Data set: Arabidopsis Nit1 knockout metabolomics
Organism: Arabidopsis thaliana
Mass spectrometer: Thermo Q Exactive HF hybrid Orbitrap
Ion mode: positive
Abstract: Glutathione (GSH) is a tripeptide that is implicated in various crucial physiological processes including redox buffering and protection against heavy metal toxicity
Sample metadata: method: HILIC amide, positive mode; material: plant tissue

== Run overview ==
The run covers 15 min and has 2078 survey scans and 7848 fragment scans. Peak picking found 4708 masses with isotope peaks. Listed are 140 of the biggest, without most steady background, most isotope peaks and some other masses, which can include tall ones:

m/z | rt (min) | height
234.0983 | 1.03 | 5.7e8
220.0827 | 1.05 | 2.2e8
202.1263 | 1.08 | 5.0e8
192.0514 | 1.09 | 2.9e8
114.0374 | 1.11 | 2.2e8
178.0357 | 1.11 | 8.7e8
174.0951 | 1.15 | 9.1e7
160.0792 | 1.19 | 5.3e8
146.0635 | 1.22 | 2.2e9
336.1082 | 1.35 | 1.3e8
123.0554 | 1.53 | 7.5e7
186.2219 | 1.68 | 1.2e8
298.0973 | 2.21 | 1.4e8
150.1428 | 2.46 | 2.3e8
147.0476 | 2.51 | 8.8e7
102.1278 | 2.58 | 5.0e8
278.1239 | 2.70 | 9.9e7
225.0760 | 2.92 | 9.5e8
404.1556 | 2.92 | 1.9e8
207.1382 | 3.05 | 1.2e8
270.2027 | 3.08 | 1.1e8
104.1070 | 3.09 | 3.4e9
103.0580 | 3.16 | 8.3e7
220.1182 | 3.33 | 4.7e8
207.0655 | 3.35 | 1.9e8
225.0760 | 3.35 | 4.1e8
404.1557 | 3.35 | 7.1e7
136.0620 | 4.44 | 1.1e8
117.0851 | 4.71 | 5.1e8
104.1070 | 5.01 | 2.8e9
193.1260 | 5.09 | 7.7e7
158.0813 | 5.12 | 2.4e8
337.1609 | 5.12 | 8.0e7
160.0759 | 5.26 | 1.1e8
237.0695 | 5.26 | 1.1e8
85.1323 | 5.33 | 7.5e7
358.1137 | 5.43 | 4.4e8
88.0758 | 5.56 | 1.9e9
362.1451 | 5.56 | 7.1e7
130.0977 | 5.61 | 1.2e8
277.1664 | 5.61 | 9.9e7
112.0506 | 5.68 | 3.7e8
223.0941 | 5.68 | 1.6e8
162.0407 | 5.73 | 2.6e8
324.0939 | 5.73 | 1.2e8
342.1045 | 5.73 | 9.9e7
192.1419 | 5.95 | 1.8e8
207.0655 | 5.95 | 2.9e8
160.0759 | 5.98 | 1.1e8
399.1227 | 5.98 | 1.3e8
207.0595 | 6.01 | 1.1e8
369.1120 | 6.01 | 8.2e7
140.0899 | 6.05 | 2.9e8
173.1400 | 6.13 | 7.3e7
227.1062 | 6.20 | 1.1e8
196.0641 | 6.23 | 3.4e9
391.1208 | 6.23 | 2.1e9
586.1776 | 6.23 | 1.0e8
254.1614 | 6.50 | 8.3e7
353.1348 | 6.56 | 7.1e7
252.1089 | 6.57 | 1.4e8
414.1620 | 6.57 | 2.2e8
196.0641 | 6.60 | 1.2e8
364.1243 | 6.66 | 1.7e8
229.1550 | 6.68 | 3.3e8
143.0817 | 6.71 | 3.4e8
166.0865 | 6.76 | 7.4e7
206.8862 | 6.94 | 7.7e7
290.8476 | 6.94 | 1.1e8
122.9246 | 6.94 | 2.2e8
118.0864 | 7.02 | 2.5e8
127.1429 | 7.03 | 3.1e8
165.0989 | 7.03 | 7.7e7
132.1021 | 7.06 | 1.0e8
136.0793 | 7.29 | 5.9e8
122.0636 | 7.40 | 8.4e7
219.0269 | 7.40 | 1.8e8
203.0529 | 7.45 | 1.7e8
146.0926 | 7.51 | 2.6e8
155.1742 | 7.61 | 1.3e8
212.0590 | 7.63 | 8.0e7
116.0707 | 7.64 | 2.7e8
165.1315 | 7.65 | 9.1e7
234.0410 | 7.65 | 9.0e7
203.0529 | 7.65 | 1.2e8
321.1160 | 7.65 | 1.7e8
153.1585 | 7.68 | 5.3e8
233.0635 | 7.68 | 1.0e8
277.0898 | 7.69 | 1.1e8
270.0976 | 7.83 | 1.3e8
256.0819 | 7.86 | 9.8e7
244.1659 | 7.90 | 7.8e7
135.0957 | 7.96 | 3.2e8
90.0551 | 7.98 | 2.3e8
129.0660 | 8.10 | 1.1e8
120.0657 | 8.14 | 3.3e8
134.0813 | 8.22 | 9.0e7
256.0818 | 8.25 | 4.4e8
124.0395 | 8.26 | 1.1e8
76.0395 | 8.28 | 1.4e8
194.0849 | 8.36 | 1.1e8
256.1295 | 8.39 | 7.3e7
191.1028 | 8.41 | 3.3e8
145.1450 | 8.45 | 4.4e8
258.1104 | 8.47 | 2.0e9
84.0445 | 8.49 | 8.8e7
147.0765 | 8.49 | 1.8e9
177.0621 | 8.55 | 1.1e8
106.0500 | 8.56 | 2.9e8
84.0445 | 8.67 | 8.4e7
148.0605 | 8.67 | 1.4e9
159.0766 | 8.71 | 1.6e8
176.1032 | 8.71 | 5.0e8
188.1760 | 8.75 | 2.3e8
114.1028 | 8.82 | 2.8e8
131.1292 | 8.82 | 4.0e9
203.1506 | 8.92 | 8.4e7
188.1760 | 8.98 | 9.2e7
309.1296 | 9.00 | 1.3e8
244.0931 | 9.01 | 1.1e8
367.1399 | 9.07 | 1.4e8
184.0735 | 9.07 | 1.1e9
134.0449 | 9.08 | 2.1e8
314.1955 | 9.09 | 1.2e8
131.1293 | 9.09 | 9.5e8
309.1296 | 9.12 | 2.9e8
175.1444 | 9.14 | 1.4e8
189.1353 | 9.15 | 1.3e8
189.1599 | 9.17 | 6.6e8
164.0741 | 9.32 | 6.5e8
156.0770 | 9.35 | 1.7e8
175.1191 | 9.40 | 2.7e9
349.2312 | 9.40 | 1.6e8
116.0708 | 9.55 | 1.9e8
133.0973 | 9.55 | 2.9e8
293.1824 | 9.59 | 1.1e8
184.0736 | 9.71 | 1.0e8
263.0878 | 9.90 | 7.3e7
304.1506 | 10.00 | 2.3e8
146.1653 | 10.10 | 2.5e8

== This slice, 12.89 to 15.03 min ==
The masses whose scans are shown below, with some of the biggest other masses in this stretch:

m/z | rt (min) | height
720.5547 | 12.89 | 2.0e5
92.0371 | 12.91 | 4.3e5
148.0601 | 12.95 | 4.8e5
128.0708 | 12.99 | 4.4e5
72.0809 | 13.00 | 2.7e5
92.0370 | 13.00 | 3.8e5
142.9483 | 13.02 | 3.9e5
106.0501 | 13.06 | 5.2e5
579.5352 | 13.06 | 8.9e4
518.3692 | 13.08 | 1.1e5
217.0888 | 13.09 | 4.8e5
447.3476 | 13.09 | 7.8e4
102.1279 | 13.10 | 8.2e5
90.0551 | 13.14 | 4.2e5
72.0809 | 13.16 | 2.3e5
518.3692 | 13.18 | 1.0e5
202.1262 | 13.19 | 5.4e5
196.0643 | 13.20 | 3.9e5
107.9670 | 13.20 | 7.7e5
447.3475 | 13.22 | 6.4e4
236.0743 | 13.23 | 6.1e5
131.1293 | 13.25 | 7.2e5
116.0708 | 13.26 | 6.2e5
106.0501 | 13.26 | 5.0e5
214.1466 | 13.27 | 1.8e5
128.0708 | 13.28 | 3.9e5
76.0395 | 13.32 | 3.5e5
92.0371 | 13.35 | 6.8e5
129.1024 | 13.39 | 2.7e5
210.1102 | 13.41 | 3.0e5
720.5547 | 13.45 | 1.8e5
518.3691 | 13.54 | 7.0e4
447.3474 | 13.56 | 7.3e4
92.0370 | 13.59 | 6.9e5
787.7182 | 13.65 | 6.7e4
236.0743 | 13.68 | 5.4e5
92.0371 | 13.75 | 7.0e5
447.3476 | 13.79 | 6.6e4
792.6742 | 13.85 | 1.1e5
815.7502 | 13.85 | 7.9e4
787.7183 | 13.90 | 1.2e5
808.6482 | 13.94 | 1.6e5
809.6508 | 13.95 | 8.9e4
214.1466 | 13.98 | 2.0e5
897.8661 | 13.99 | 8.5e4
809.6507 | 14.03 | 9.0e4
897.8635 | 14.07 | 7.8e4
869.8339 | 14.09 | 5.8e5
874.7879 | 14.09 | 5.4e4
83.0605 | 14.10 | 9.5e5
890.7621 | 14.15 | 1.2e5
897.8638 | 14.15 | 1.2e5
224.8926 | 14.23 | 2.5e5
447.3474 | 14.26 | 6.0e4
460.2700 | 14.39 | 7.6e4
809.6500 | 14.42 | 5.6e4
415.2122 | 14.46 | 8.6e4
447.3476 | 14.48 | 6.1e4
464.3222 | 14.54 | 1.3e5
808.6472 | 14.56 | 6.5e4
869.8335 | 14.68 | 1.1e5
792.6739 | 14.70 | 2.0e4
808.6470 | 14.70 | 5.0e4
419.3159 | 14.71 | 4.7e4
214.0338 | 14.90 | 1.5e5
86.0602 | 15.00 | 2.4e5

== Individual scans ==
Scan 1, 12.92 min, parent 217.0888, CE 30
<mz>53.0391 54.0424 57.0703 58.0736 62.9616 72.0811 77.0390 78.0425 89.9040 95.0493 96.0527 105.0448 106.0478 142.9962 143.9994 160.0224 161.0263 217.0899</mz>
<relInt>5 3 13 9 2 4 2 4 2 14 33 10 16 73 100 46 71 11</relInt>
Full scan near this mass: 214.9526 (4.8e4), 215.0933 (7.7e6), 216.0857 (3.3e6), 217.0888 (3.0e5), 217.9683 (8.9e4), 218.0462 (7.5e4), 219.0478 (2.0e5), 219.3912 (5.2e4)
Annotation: Reads as magnesium adduct ion (MgC4H16N3O4Na+). (p = 0.55)

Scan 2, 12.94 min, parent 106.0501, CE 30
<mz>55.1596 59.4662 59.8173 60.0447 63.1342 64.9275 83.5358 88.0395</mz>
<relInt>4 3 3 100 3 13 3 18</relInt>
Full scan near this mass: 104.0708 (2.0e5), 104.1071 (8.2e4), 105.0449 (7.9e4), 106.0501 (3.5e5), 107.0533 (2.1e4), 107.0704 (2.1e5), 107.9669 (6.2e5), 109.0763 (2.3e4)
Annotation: Tentatively SERINE, NC(CO)C(=O)O (C3H7NO3, [M+H]+). (p = 0.62). Likely class: Carboxylic acids and derivatives.
Candidates for C3H7NO3 [M+H]+, with the chance of each: SERINE, NC(CO)C(=O)O 0.62 | something else 0.38
Annotated peaks: m/z 60.0447 C2H6NO+ (loss of CH2O2) | m/z 88.0395 C3H6NO2+ (loss of H2O)

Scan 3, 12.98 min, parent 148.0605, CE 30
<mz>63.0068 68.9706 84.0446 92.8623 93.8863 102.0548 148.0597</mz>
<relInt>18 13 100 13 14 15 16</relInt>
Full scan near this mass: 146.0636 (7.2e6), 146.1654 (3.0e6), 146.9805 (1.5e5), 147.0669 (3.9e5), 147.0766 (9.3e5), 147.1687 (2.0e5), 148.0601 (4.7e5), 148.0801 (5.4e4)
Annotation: [M+H]+ of C5H9NO4, probably glutamic acid, NC(CCC(=O)O)C(=O)O. (p = 0.88). Likely class: Carboxylic acids and derivatives. A better scan would help confirm this.
Candidates for C5H9NO4 [M+H]+, with the chance of each: glutamic acid, NC(CCC(=O)O)C(=O)O 0.88 | something else 0.12
Annotated peaks: m/z 63.0068 CH3O3+ (loss of C4H7NO) | m/z 84.0446 C4H6NO+ (loss of CH2O2 + H2O) | m/z 102.0548 C4H8NO2+ (loss of CH2O2) | m/z 148.0597 C5H10NO4+ (precursor)

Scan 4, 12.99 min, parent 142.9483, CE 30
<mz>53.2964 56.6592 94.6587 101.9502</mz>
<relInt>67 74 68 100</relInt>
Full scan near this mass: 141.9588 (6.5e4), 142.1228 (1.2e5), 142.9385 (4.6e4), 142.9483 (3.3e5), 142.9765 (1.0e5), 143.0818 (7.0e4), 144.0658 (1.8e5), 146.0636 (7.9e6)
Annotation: Reads as inorganic or metal-containing ion. A better scan would help confirm this. (p = 0.78)

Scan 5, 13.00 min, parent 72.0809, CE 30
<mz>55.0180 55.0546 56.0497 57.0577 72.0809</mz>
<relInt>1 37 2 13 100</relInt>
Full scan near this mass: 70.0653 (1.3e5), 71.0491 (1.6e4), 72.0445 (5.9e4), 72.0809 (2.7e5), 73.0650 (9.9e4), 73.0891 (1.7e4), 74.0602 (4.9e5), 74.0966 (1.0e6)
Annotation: Tentative composition C4H10N+. Possibly formed in the source. (p = 0.87).
Annotated peaks: m/z 55.0546 C4H7+ (loss of NH3) | m/z 56.0497 C3H6N+ (loss of CH4) | m/z 72.0809 C4H10N+ (precursor)

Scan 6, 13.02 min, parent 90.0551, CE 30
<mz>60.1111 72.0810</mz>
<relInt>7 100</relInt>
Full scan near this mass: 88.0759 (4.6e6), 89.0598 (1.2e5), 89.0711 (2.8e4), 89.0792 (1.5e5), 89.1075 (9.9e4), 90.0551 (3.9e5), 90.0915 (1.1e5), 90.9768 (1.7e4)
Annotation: Composition C3H8NO2+; not identified further. A better scan would help confirm this. Much of the strong signal is not assigned to this ion.

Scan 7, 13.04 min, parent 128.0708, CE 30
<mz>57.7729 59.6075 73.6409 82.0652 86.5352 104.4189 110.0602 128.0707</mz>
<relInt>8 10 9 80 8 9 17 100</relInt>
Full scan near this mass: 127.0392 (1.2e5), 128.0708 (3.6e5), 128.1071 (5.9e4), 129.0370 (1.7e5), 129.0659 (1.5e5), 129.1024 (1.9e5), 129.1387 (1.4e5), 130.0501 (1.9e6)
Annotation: Composition C6H10NO2+; not identified further. A better scan would help confirm this. (p = 0.96).
Annotated peaks: m/z 82.0652 C5H8N+ (loss of CH2O2) | m/z 110.0602 C6H8NO+ (loss of H2O) | m/z 128.0707 C6H10NO2+ (precursor)

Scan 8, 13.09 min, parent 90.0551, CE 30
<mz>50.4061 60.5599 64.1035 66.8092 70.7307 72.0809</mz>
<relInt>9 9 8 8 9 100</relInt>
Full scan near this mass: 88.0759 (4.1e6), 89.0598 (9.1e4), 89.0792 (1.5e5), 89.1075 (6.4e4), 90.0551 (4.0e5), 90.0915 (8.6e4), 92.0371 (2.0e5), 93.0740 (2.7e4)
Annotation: Composition C3H8NO2+; not identified further. A better scan would help confirm this. Much of the strong signal is not assigned to this ion.

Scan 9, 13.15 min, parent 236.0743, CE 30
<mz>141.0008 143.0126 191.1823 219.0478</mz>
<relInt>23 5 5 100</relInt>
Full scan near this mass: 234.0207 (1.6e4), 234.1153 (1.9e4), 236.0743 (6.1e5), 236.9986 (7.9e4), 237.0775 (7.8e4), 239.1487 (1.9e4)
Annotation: Composition C12H14NO2S+; not identified further. (p = 0.93).
Annotated peaks: m/z 141.0008 C6H5O2S+ (loss of C6H9N) | m/z 219.0478 C12H11O2S+ (loss of NH3)

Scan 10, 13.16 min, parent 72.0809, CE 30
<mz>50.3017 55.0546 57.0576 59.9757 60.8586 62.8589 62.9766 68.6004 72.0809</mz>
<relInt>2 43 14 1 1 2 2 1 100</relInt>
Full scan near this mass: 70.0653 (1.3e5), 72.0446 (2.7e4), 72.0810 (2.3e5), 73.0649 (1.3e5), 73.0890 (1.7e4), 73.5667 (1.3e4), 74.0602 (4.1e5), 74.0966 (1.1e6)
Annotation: Composition C4H10N+; not identified further. Possibly formed in the source. (p = 1.00).
Annotated peaks: m/z 55.0546 C4H7+ (loss of NH3) | m/z 72.0809 C4H10N+ (precursor)

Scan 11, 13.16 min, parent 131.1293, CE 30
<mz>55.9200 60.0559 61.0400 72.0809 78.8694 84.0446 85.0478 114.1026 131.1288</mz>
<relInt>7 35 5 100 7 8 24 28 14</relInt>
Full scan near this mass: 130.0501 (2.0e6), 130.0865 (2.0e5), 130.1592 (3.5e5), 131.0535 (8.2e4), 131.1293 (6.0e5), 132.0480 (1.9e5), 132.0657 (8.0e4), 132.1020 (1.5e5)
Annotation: Tentatively Agmatine, N=C(N)NCCCCN (C5H14N4, [M+H]+). (p = 0.69). Likely class: Organonitrogen compounds.
Candidates for C5H14N4 [M+H]+, with the chance of each: Agmatine, N=C(N)NCCCCN 0.69 | something else 0.31
Annotated peaks: m/z 72.0809 C4H10N+ (loss of CH5N3) | m/z 114.1026 C5H12N3+ (loss of NH3) | m/z 131.1288 C5H15N4+ (precursor)

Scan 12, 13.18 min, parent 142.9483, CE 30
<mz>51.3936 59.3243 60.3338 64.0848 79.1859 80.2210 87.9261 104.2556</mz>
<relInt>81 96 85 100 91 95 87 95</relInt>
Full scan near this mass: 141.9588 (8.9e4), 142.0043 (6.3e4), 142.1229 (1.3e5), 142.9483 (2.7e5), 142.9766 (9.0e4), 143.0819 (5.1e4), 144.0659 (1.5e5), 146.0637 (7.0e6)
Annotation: Reads as inorganic or metal-containing ion. A better scan would help confirm this. (p = 0.78)

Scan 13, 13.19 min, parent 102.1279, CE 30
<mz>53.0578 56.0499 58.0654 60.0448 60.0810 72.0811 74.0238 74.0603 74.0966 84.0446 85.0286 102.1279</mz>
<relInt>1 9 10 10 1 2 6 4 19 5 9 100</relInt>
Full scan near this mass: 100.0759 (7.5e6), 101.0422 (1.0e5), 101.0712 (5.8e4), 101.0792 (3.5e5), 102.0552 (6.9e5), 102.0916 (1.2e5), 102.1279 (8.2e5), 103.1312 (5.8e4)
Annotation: Tentatively Triethylamine, CCN(CC)CC (C6H15N, [M+H]+). The spectrum may be mixed.

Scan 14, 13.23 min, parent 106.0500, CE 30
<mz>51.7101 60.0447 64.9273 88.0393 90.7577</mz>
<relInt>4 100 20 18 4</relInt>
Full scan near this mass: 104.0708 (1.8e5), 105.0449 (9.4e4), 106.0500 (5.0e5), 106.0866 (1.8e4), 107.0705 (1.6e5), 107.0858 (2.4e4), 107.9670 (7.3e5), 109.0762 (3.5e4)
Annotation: Tentatively SERINE, NC(CO)C(=O)O (C3H7NO3, [M+H]+). (p = 0.62). Likely class: Carboxylic acids and derivatives.
Candidates for C3H7NO3 [M+H]+, with the chance of each: SERINE, NC(CO)C(=O)O 0.62 | something else 0.38
Annotated peaks: m/z 60.0447 C2H6NO+ (loss of CH2O2) | m/z 88.0393 C3H6NO2+ (loss of H2O)

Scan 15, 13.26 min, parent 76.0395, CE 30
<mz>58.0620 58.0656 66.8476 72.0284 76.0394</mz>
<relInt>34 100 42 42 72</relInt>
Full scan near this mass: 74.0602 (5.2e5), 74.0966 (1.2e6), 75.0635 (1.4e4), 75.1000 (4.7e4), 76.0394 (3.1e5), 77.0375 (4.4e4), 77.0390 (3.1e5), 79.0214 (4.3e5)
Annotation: Tentative composition C2H6NO2+. Much of the strong signal is not assigned to this ion.

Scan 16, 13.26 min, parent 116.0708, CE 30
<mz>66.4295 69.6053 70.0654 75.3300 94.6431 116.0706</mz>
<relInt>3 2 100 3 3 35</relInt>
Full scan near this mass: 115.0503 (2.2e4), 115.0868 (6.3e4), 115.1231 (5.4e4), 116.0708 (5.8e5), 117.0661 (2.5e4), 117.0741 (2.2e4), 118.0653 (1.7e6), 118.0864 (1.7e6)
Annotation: Ion C5H10NO2+, likely [M+H]+ of C5H9NO2; structure open. (p = 0.73). Likely class: Carboxylic acids and derivatives. A better scan would help confirm this.
Candidates for C5H9NO2 [M+H]+, with the chance of each: Proline, O=C(O)C1CCCN1 0.32 | something else 0.68
Annotated peaks: m/z 70.0654 C4H8N+ (loss of CH2O2) | m/z 116.0706 C5H10NO2+ (precursor)

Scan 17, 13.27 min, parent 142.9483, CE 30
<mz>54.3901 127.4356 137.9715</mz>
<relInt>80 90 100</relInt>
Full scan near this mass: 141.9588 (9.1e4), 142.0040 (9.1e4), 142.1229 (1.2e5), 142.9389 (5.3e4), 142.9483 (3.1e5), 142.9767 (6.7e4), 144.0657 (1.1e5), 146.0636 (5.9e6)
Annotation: Reads as inorganic or metal-containing ion. A better scan would help confirm this. (p = 0.78)

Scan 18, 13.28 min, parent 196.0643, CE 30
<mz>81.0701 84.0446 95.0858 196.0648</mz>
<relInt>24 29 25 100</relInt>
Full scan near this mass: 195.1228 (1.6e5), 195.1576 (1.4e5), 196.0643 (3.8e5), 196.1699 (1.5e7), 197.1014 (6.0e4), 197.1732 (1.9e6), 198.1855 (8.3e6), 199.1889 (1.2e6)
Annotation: [M+H]+ of C6H13NO4S, probably MES, O=S(=O)(O)CCN1CCOCC1. A better scan would help confirm this. (p = 0.88) The spectrum may be mixed.
Candidates for C6H13NO4S [M+H]+, with the chance of each: MES, O=S(=O)(O)CCN1CCOCC1 0.88 | something else 0.12
Annotated peaks: m/z 81.0701 C6H9+ | m/z 84.0446 C4H6NO+ | m/z 196.0648 C6H14NO4S+ (precursor)

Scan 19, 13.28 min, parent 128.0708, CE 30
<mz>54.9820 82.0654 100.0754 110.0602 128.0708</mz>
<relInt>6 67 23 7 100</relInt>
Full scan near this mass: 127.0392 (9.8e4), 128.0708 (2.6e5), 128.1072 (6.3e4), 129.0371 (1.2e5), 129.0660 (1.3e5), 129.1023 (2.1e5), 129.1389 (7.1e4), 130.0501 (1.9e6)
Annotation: Ion C6H10NO2+, likely [M+H]+ of C6H9NO2; structure open. (p = 0.86). Likely class: Carboxylic acids and derivatives.
Annotated peaks: m/z 82.0654 C5H8N+ (loss of CH2O2) | m/z 100.0754 C5H10NO+ (loss of CO) | m/z 110.0602 C6H8NO+ (loss of H2O) | m/z 128.0708 C6H10NO2+ (precursor)

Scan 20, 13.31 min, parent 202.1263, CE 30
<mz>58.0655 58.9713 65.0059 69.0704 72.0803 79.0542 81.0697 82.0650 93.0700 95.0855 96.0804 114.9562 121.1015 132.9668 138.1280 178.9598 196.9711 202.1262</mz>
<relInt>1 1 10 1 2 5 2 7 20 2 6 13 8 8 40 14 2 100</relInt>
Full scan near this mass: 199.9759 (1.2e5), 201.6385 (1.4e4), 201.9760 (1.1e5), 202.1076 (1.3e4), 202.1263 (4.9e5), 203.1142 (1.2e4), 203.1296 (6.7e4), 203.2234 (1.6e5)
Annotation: [M+H]+ of C10H19NOS, probably 9-methanesulfinylnonanenitrile, C[S+]([O-])CCCCCCCCC#N. (p = 0.78). Likely class: Sulfoxides.
Candidates for C10H19NOS [M+H]+, with the chance of each: 9-methanesulfinylnonanenitrile, C[S+]([O-])CCCCCCCCC#N 0.78 | something else 0.22
Annotated peaks: m/z 65.0059 CH5OS+ (loss of C9H15N) | m/z 79.0542 C6H7+ | m/z 81.0697 C6H9+ (loss of C4H11NOS) | m/z 82.0650 C5H8N+ (piece *CCCCC#N) | m/z 93.0700 C7H9+ | m/z 95.0855 C7H11+ (loss of C3H9NOS) | m/z 96.0804 C6H10N+ (piece *CCCCCC#N) | m/z 121.1015 C9H13+ | m/z 138.1280 C9H16N+ (piece *CCCCCCCCC#N) | m/z 202.1262 C10H20NOS+ (precursor)

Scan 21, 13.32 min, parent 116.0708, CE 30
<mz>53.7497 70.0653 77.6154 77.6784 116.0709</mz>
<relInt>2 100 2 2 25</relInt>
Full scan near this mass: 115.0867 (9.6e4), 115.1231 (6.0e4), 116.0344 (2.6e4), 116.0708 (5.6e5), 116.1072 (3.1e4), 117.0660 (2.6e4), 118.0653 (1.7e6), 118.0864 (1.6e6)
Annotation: Ion C5H10NO2+, likely [M+H]+ of C5H9NO2; structure open. (p = 0.73). Likely class: Carboxylic acids and derivatives. A better scan would help confirm this.
Candidates for C5H9NO2 [M+H]+, with the chance of each: Proline, O=C(O)C1CCCN1 0.32 | something else 0.68
Annotated peaks: m/z 70.0653 C4H8N+ (loss of CH2O2) | m/z 116.0709 C5H10NO2+ (precursor)

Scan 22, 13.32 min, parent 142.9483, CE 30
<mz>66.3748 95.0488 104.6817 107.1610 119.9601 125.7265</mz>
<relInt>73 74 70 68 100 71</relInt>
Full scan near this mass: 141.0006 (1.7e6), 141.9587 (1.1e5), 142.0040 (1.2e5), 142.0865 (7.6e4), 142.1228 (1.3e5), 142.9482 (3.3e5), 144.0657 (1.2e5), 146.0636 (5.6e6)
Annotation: Reads as inorganic or metal-containing ion. A better scan would help confirm this. (p = 0.78)

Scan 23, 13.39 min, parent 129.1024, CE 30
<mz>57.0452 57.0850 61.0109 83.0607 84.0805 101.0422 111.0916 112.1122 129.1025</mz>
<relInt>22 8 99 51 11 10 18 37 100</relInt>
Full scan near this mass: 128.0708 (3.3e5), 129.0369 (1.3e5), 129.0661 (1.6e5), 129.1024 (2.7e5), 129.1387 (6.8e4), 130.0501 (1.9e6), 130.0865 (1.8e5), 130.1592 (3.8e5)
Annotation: Ion C6H13N2O+, likely [M+H]+ of C6H12N2O; structure open. The spectrum may be mixed.

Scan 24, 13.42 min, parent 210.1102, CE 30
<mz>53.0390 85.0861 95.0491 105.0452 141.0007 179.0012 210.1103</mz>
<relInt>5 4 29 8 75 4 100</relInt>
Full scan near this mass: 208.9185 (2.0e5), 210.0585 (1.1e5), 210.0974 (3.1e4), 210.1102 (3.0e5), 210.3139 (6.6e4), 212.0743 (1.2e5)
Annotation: Composition C9H17NNaO3+; not identified further. Another ion of the same compound would help confirm this.

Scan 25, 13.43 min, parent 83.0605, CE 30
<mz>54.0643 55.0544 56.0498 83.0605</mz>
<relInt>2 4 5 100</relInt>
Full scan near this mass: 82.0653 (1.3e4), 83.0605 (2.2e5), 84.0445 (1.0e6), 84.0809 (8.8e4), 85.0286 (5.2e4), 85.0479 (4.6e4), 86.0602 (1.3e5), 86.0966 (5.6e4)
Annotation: Composition C4H7N2+; not identified further. A better scan would help confirm this.

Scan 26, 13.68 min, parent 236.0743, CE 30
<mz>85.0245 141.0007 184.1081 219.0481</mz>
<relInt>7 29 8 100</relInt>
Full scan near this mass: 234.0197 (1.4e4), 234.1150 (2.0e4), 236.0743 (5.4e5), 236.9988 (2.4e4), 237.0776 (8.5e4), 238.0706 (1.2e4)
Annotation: Composition C12H14NO2S+; not identified further. (p = 0.94).
Annotated peaks: m/z 141.0007 C6H5O2S+ (loss of C6H9N) | m/z 219.0481 C12H11O2S+ (loss of NH3)

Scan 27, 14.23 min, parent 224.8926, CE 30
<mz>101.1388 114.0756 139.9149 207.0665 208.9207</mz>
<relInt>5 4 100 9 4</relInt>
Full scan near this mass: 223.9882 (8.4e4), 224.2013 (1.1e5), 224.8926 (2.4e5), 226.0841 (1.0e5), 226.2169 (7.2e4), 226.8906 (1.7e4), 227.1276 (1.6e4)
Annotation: Reads as inorganic or metal-containing ion. (p = 0.65)

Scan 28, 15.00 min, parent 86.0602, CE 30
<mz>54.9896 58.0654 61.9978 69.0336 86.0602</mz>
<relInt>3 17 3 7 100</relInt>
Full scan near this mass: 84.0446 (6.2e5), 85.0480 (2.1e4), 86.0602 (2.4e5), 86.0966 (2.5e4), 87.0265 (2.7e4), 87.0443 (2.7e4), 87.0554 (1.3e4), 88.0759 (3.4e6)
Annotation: Composition C4H8NO+; not identified further. (p = 0.99).
Candidates for C4H7NO [M+H]+, with the chance of each: 3-ethylaziridin-2-one, CCC1NC1=O 0.37 | Methacrylamide, C=C(C)C(N)=O 0.15 | 3,3-dimethylaziridin-2-one, CC1(C)NC1=O 0.03 | something else 0.45
Annotated peaks: m/z 58.0654 C3H8N+ (loss of CO) | m/z 69.0336 C4H5O+ (loss of NH3) | m/z 86.0602 C4H8NO+ (precursor)

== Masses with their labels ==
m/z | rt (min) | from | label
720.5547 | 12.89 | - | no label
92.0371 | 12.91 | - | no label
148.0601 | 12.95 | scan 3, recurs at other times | likely glutamic acid, C5H9NO4 [M+H]+ (perhaps background, or a peak's tail)
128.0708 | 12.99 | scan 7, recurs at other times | probably C6H10NO2+ (perhaps background, or a peak's tail)
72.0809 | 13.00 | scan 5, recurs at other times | tentatively C4H10N+ (perhaps background, or a peak's tail)
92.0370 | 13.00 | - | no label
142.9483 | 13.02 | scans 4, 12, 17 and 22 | probably an inorganic or metal-containing ion
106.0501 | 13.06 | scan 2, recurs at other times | tentatively SERINE, C3H7NO3 [M+H]+ (perhaps background, or a peak's tail)
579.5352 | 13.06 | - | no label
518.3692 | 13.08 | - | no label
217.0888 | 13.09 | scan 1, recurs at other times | probably a magnesium adduct ion (perhaps background, or a peak's tail)
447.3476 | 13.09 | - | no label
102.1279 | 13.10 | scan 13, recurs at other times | tentatively Triethylamine, C6H15N [M+H]+ (the spectrum may be mixed), usually a lab contaminant (perhaps background, or a peak's tail)
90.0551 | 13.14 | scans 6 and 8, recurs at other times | probably C3H8NO2+ (the spectrum may be mixed) (perhaps background, or a peak's tail)
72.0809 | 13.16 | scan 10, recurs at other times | C4H10N+ (perhaps background, or a peak's tail)
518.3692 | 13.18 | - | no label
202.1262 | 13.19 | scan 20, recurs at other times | likely 9-methanesulfinylnonanenitrile, C10H19NOS [M+H]+ (perhaps background, or a peak's tail)
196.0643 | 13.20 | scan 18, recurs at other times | likely MES, C6H13NO4S [M+H]+ (the spectrum may be mixed), usually a lab contaminant (perhaps background, or a peak's tail)
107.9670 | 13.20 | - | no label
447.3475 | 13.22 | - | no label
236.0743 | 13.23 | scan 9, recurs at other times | C12H14NO2S+ (perhaps background, or a peak's tail)
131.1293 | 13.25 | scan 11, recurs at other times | tentatively Agmatine, C5H14N4 [M+H]+ (perhaps background, or a peak's tail)
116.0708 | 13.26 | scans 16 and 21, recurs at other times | probably C5H9NO2 [M+H]+ (perhaps background, or a peak's tail)
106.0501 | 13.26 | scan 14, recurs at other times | tentatively SERINE, C3H7NO3 [M+H]+ (perhaps background, or a peak's tail)
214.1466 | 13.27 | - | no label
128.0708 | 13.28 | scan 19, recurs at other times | probably C6H9NO2 [M+H]+ (perhaps background, or a peak's tail)
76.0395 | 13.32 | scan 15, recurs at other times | tentatively C2H6NO2+ (the spectrum may be mixed) (perhaps background, or a peak's tail)
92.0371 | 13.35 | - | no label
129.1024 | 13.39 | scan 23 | probably C6H12N2O [M+H]+ (the spectrum may be mixed)
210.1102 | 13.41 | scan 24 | probably C9H17NNaO3+
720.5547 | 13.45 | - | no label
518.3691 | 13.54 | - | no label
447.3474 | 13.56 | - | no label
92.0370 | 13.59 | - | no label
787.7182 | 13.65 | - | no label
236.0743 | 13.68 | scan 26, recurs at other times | C12H14NO2S+ (perhaps background, or a peak's tail)
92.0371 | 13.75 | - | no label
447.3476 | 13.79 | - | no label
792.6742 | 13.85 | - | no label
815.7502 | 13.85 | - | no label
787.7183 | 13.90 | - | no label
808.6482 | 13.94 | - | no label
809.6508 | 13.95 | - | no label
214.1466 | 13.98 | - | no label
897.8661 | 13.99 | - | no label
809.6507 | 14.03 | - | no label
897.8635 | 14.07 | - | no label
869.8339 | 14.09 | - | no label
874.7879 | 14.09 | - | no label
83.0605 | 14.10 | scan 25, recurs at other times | probably C4H7N2+ (perhaps background, or a peak's tail)
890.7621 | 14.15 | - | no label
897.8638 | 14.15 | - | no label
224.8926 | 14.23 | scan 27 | probably an inorganic or metal-containing ion
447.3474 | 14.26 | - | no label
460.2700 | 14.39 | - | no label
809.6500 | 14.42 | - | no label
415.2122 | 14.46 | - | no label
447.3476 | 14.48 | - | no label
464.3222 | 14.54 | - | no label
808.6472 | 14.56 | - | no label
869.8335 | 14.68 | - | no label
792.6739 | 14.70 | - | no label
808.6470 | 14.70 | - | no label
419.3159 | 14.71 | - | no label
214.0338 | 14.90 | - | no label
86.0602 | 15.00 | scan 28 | C4H8NO+